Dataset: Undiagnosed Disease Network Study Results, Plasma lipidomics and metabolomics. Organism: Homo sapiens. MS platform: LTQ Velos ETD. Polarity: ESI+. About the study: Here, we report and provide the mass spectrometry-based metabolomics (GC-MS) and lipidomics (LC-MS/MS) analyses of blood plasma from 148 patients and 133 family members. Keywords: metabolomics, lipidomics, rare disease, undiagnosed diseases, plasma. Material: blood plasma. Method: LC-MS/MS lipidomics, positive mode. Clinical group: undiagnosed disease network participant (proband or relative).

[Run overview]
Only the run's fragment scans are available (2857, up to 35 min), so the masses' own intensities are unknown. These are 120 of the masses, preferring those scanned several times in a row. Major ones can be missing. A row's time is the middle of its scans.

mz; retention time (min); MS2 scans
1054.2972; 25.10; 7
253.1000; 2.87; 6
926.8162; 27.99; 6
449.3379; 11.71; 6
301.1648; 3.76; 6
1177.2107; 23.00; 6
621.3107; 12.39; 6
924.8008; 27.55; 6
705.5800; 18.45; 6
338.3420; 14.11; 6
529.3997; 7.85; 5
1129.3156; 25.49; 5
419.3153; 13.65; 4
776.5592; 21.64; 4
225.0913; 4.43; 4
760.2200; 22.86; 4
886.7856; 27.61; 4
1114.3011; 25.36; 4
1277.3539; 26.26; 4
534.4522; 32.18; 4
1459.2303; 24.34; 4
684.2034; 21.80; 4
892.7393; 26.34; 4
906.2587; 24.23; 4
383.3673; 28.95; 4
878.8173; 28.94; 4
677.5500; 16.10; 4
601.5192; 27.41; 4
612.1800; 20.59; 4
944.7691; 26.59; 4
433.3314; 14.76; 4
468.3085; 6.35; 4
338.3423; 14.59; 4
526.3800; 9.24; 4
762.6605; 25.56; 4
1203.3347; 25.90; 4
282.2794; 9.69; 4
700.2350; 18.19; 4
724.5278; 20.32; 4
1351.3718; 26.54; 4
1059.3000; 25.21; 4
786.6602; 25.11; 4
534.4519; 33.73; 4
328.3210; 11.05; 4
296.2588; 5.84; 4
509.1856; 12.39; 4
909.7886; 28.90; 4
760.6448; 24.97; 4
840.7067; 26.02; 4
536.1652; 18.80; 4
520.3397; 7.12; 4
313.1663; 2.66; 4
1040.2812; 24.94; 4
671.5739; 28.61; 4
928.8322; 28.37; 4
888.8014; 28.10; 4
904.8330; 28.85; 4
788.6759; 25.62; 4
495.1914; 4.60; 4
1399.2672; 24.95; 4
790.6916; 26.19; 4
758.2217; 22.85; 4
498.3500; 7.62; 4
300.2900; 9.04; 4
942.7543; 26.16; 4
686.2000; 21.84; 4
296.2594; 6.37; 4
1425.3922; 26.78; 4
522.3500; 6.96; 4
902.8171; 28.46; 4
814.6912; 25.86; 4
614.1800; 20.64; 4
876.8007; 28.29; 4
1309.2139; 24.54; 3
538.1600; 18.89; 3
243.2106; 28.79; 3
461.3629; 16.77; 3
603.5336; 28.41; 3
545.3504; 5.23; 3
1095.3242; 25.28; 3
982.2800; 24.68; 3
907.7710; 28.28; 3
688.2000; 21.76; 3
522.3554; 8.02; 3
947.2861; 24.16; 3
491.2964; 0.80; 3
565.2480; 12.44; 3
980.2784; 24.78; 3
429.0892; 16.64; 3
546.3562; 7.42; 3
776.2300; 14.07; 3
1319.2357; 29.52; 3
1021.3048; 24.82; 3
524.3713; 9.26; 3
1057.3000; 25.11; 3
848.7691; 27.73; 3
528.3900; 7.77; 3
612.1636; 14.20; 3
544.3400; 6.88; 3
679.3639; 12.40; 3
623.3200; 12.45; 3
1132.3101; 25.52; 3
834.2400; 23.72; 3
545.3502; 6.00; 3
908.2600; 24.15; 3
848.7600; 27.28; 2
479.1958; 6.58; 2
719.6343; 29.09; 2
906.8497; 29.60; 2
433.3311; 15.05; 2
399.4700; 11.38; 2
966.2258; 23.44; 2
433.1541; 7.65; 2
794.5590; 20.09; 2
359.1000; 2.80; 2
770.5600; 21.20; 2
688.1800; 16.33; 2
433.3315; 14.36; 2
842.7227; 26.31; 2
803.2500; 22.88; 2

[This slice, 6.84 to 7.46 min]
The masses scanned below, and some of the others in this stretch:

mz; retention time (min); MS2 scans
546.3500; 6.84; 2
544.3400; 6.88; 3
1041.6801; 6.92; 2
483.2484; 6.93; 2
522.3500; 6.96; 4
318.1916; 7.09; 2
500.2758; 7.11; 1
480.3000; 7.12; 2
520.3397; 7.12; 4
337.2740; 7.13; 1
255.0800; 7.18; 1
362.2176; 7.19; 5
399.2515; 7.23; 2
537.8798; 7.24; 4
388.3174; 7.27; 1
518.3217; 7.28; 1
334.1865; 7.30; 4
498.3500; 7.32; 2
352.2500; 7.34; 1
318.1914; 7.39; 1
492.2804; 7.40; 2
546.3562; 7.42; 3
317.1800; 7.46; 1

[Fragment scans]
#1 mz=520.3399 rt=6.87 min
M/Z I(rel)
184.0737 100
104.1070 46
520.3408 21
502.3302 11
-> Lipid: LPC 18:2 (C26H50NO7P, [M+H]+). The chain is known only by its carbons and double bonds.
Assigned peaks:
104.1070 = C5H14NO+
184.0737 = C5H15NO4P+
502.3302 = C26H49NO6P+ (H2O lost)
520.3408 = C26H51NO7P+ (precursor)

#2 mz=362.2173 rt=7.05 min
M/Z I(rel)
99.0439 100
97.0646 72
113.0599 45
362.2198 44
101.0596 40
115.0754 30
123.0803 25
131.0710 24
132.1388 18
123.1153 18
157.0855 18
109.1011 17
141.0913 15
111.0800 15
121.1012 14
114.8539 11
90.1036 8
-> C17H32NO7+; most likely C17H28O7 as [M+NH4]+. No structure assigned.
Assigned peaks:
97.0646 = C6H9O+
99.0439 = C5H7O2+
101.0596 = C5H9O2+
109.1011 = C8H13+
111.0800 = C7H11O+
113.0599 = C6H9O2+
115.0754 = C6H11O2+
121.1012 = C9H13+
123.0803 = C8H11O+
131.0710 = C6H11O3+
141.0913 = C8H13O2+
157.0855 = C8H13O3+
362.2198 = C17H32NO7+ (precursor)

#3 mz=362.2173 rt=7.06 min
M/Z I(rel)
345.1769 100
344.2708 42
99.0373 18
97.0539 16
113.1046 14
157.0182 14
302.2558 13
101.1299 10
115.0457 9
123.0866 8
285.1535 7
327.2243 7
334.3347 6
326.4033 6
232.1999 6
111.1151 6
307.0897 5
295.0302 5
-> The ion is C17H32NO7+. A better scan would help confirm this.

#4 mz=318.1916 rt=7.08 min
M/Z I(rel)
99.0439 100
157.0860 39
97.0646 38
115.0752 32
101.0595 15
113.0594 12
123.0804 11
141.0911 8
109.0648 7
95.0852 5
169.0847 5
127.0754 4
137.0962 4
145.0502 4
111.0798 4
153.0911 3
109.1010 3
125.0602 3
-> C15H28NO6+; most likely C15H24O6 as [M+NH4]+. No structure assigned.
Possible structures for C15H24O6 [M+NH4]+ (probability):
CC=COC1C(C2COC(C)(C)O2)OC2OC(C)(C)OC21 0.11
other 0.89
Assigned peaks:
95.0852 = C7H11+
97.0646 = C6H9O+
99.0439 = C5H7O2+
101.0595 = C5H9O2+
109.0648 = C7H9O+
113.0594 = C6H9O2+
115.0752 = C6H11O2+
123.0804 = C8H11O+
127.0754 = C7H11O2+
137.0962 = C9H13O+
141.0911 = C8H13O2+
145.0502 = C6H9O4+
157.0860 = C8H13O3+

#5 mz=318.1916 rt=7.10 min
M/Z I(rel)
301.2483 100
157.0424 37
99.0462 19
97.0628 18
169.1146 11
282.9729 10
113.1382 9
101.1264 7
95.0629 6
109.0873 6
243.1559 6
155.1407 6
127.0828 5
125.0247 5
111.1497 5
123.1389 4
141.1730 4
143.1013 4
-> The ion is C15H28NO6+. A better scan would help confirm this. Some main peaks are unassigned, so the spectrum may be mixed.

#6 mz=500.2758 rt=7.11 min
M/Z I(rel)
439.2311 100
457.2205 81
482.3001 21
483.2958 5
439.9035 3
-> Ion formula probably C23H44NNaO7P+. A better scan would help confirm this. Some main peaks are unassigned, so the spectrum may be mixed.

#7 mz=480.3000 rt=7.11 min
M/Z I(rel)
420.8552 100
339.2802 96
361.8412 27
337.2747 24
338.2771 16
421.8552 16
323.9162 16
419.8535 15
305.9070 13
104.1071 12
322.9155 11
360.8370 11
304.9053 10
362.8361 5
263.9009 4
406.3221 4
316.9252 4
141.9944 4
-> Ion formula probably C23H45NO7P+. The selected precursor is its M+2 isotope peak.

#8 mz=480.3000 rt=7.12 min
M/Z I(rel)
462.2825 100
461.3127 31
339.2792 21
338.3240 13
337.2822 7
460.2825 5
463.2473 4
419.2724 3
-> Ion formula probably C23H45NO7P+. The selected precursor is its M+2 isotope peak.

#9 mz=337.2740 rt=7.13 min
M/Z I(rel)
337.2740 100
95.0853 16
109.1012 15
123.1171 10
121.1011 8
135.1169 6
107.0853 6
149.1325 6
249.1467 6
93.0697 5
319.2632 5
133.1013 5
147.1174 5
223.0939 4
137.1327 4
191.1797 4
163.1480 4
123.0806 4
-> The ion is C21H37O3+.
Assigned peaks:
93.0697 = C7H9+
95.0853 = C7H11+
107.0853 = C8H11+
109.1012 = C8H13+
121.1011 = C9H13+
123.0806 = C8H11O+
123.1171 = C9H15+
133.1013 = C10H13+
135.1169 = C10H15+
137.1327 = C10H17+
147.1174 = C11H15+
149.1325 = C11H17+
163.1480 = C12H19+
191.1797 = C14H23+
319.2632 = C21H35O2+ (H2O lost)
337.2740 = C21H37O3+ (precursor)

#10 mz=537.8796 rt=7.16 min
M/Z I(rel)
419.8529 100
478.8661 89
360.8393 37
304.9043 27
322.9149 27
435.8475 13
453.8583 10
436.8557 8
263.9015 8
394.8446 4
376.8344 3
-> Likely inorganic or metal-containing ion.

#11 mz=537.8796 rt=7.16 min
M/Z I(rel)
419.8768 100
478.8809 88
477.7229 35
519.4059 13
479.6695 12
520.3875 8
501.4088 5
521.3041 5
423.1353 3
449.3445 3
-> Likely inorganic or metal-containing ion. A better scan would help confirm this.

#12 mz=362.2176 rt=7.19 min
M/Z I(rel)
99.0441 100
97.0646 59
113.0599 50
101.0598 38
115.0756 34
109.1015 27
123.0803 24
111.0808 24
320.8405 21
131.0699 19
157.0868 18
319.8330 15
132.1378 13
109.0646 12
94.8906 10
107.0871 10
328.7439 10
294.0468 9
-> C17H32NO7+; most likely C17H28O7 as [M+NH4]+. No structure assigned.
Assigned peaks:
97.0646 = C6H9O+
99.0441 = C5H7O2+
101.0598 = C5H9O2+
109.0646 = C7H9O+
109.1015 = C8H13+
111.0808 = C7H11O+
113.0599 = C6H9O2+
115.0756 = C6H11O2+
123.0803 = C8H11O+
131.0699 = C6H11O3+
157.0868 = C8H13O3+

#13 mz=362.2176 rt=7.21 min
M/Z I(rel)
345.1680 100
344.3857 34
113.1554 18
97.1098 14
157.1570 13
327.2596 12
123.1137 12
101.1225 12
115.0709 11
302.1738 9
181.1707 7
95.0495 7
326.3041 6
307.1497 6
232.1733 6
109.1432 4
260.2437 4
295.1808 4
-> The ion is C17H32NO7+. A better scan would help confirm this.

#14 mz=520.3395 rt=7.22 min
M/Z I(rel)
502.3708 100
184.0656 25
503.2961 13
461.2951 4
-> The ion is C26H51NO7P+. A better scan would help confirm this. Some main peaks are unassigned, so the spectrum may be mixed.

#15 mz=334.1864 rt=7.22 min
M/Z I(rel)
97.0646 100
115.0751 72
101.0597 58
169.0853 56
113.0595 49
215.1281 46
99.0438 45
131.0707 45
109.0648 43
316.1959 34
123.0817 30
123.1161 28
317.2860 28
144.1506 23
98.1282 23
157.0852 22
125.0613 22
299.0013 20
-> C15H28NO7+; most likely C15H24O7 as [M+NH4]+. No structure assigned. A better scan would help confirm this.
Assigned peaks:
97.0646 = C6H9O+
99.0438 = C5H7O2+
101.0597 = C5H9O2+
109.0648 = C7H9O+
113.0595 = C6H9O2+
115.0751 = C6H11O2+
123.1161 = C9H15+
131.0707 = C6H11O3+
157.0852 = C8H13O3+
169.0853 = C9H13O3+
215.1281 = C11H19O4+

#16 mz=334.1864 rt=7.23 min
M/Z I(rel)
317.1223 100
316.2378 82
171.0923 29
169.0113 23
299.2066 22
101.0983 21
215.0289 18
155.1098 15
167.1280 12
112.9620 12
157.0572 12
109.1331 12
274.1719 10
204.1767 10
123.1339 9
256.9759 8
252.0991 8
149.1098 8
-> The ion is C15H28NO7+. A better scan would help confirm this.

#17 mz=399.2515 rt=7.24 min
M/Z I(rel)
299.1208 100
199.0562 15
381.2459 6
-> The ion is C18H40O7P+. A better scan would help confirm this. Some main peaks are unassigned, so the spectrum may be mixed.

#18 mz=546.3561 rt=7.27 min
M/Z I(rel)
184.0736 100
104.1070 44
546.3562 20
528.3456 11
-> Level 3: LPC 20:3 | C28H52NO7P | [M+H]+.
Assigned peaks:
104.1070 = C5H14NO+
184.0736 = C5H15NO4P+
528.3456 = C28H51NO6P+ (H2O lost)
546.3562 = C28H53NO7P+ (precursor)

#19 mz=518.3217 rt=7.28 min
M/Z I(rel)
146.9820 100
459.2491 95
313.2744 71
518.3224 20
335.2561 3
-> Tentatively the lipid LPC 16:0 (C24H50NO7P, [M+Na]+).
Assigned peaks:
146.9820 = C2H5NaO4P+
313.2744 = C19H37O3+
459.2491 = C21H41NaO7P+ (C3H9N lost)
518.3224 = C24H50NNaO7P+ (precursor)

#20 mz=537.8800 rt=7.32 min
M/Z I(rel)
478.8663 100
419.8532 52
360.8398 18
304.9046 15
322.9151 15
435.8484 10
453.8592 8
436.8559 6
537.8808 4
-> Likely inorganic or metal-containing ion.

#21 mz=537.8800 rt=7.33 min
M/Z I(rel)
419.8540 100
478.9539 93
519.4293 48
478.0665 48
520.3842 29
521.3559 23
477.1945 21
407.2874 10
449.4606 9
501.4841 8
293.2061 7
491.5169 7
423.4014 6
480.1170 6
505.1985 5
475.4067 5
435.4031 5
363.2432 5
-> Likely inorganic or metal-containing ion. A better scan would help confirm this.

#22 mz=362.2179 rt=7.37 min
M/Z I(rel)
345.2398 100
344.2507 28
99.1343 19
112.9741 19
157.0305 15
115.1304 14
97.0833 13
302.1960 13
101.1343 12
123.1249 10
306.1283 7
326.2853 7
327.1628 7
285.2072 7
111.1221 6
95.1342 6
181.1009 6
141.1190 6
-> Ion formula probably C17H32NO7+. A better scan would help confirm this.

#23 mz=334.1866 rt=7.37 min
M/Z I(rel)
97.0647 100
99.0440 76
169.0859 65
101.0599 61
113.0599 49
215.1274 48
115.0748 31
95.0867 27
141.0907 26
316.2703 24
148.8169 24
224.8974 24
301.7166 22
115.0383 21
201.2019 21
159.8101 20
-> C15H28NO7+; most likely C15H24O7 as [M+NH4]+. No structure assigned. A better scan would help confirm this.
Assigned peaks:
97.0647 = C6H9O+
99.0440 = C5H7O2+
101.0599 = C5H9O2+
113.0599 = C6H9O2+
115.0383 = C5H7O3+
115.0748 = C6H11O2+
141.0907 = C8H13O2+
169.0859 = C9H13O3+
215.1274 = C11H19O4+

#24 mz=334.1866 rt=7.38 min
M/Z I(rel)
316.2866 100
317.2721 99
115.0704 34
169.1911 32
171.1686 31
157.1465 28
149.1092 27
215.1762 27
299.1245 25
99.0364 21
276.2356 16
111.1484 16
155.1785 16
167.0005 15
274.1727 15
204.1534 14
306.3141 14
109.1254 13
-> Ion formula probably C15H28NO7+. A better scan would help confirm this.

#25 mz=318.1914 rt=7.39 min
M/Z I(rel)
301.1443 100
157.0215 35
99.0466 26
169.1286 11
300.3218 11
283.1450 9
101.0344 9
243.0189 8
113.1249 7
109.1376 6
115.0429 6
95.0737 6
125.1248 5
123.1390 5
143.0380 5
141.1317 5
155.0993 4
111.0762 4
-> The ion is C15H28NO6+. A better scan would help confirm this.

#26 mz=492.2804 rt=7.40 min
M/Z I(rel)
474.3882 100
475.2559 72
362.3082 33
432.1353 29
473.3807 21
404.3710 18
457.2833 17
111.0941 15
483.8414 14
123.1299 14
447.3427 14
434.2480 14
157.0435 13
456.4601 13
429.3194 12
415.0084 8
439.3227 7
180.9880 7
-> The ion is C23H42NO10+. A better scan would help confirm this.

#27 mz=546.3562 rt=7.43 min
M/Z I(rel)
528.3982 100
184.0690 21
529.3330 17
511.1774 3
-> The ion is C28H53NO7P+. A better scan would help confirm this. Some main peaks are unassigned, so the spectrum may be mixed.

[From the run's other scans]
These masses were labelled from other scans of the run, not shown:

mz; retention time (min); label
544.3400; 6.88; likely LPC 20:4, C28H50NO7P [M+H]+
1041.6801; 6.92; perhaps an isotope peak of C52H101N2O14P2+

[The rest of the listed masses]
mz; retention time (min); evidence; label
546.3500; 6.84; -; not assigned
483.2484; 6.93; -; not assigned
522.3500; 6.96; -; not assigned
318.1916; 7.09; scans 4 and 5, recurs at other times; probably C15H24O6 [M+NH4]+ (perhaps background, or a peak's tail)
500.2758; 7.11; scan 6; tentatively C23H44NNaO7P+ (the spectrum may be mixed)
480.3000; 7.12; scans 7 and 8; perhaps an isotope peak of C23H45NO7P+
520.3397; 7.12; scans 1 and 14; LPC 18:2, C26H50NO7P [M+H]+
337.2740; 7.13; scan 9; C21H37O3+
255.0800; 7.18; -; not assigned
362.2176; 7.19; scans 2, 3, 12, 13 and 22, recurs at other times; probably C17H28O7 [M+NH4]+ (perhaps background, or a peak's tail)
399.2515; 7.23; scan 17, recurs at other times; probably C18H40O7P+ (the spectrum may be mixed) (perhaps background, or a peak's tail)
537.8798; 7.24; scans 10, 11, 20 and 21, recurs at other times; probably an inorganic or metal-containing ion (perhaps background, or a peak's tail)
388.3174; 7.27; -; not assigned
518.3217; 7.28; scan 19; tentatively LPC 16:0, C24H50NO7P [M+Na]+
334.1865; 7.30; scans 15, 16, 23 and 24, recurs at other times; probably C15H24O7 [M+NH4]+ (perhaps background, or a peak's tail)
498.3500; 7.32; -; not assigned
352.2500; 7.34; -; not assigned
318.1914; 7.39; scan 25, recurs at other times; probably C15H28NO6+ (perhaps background, or a peak's tail)
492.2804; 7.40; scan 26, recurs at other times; probably C23H42NO10+ (perhaps background, or a peak's tail)
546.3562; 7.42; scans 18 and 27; LPC 20:3, C28H52NO7P [M+H]+
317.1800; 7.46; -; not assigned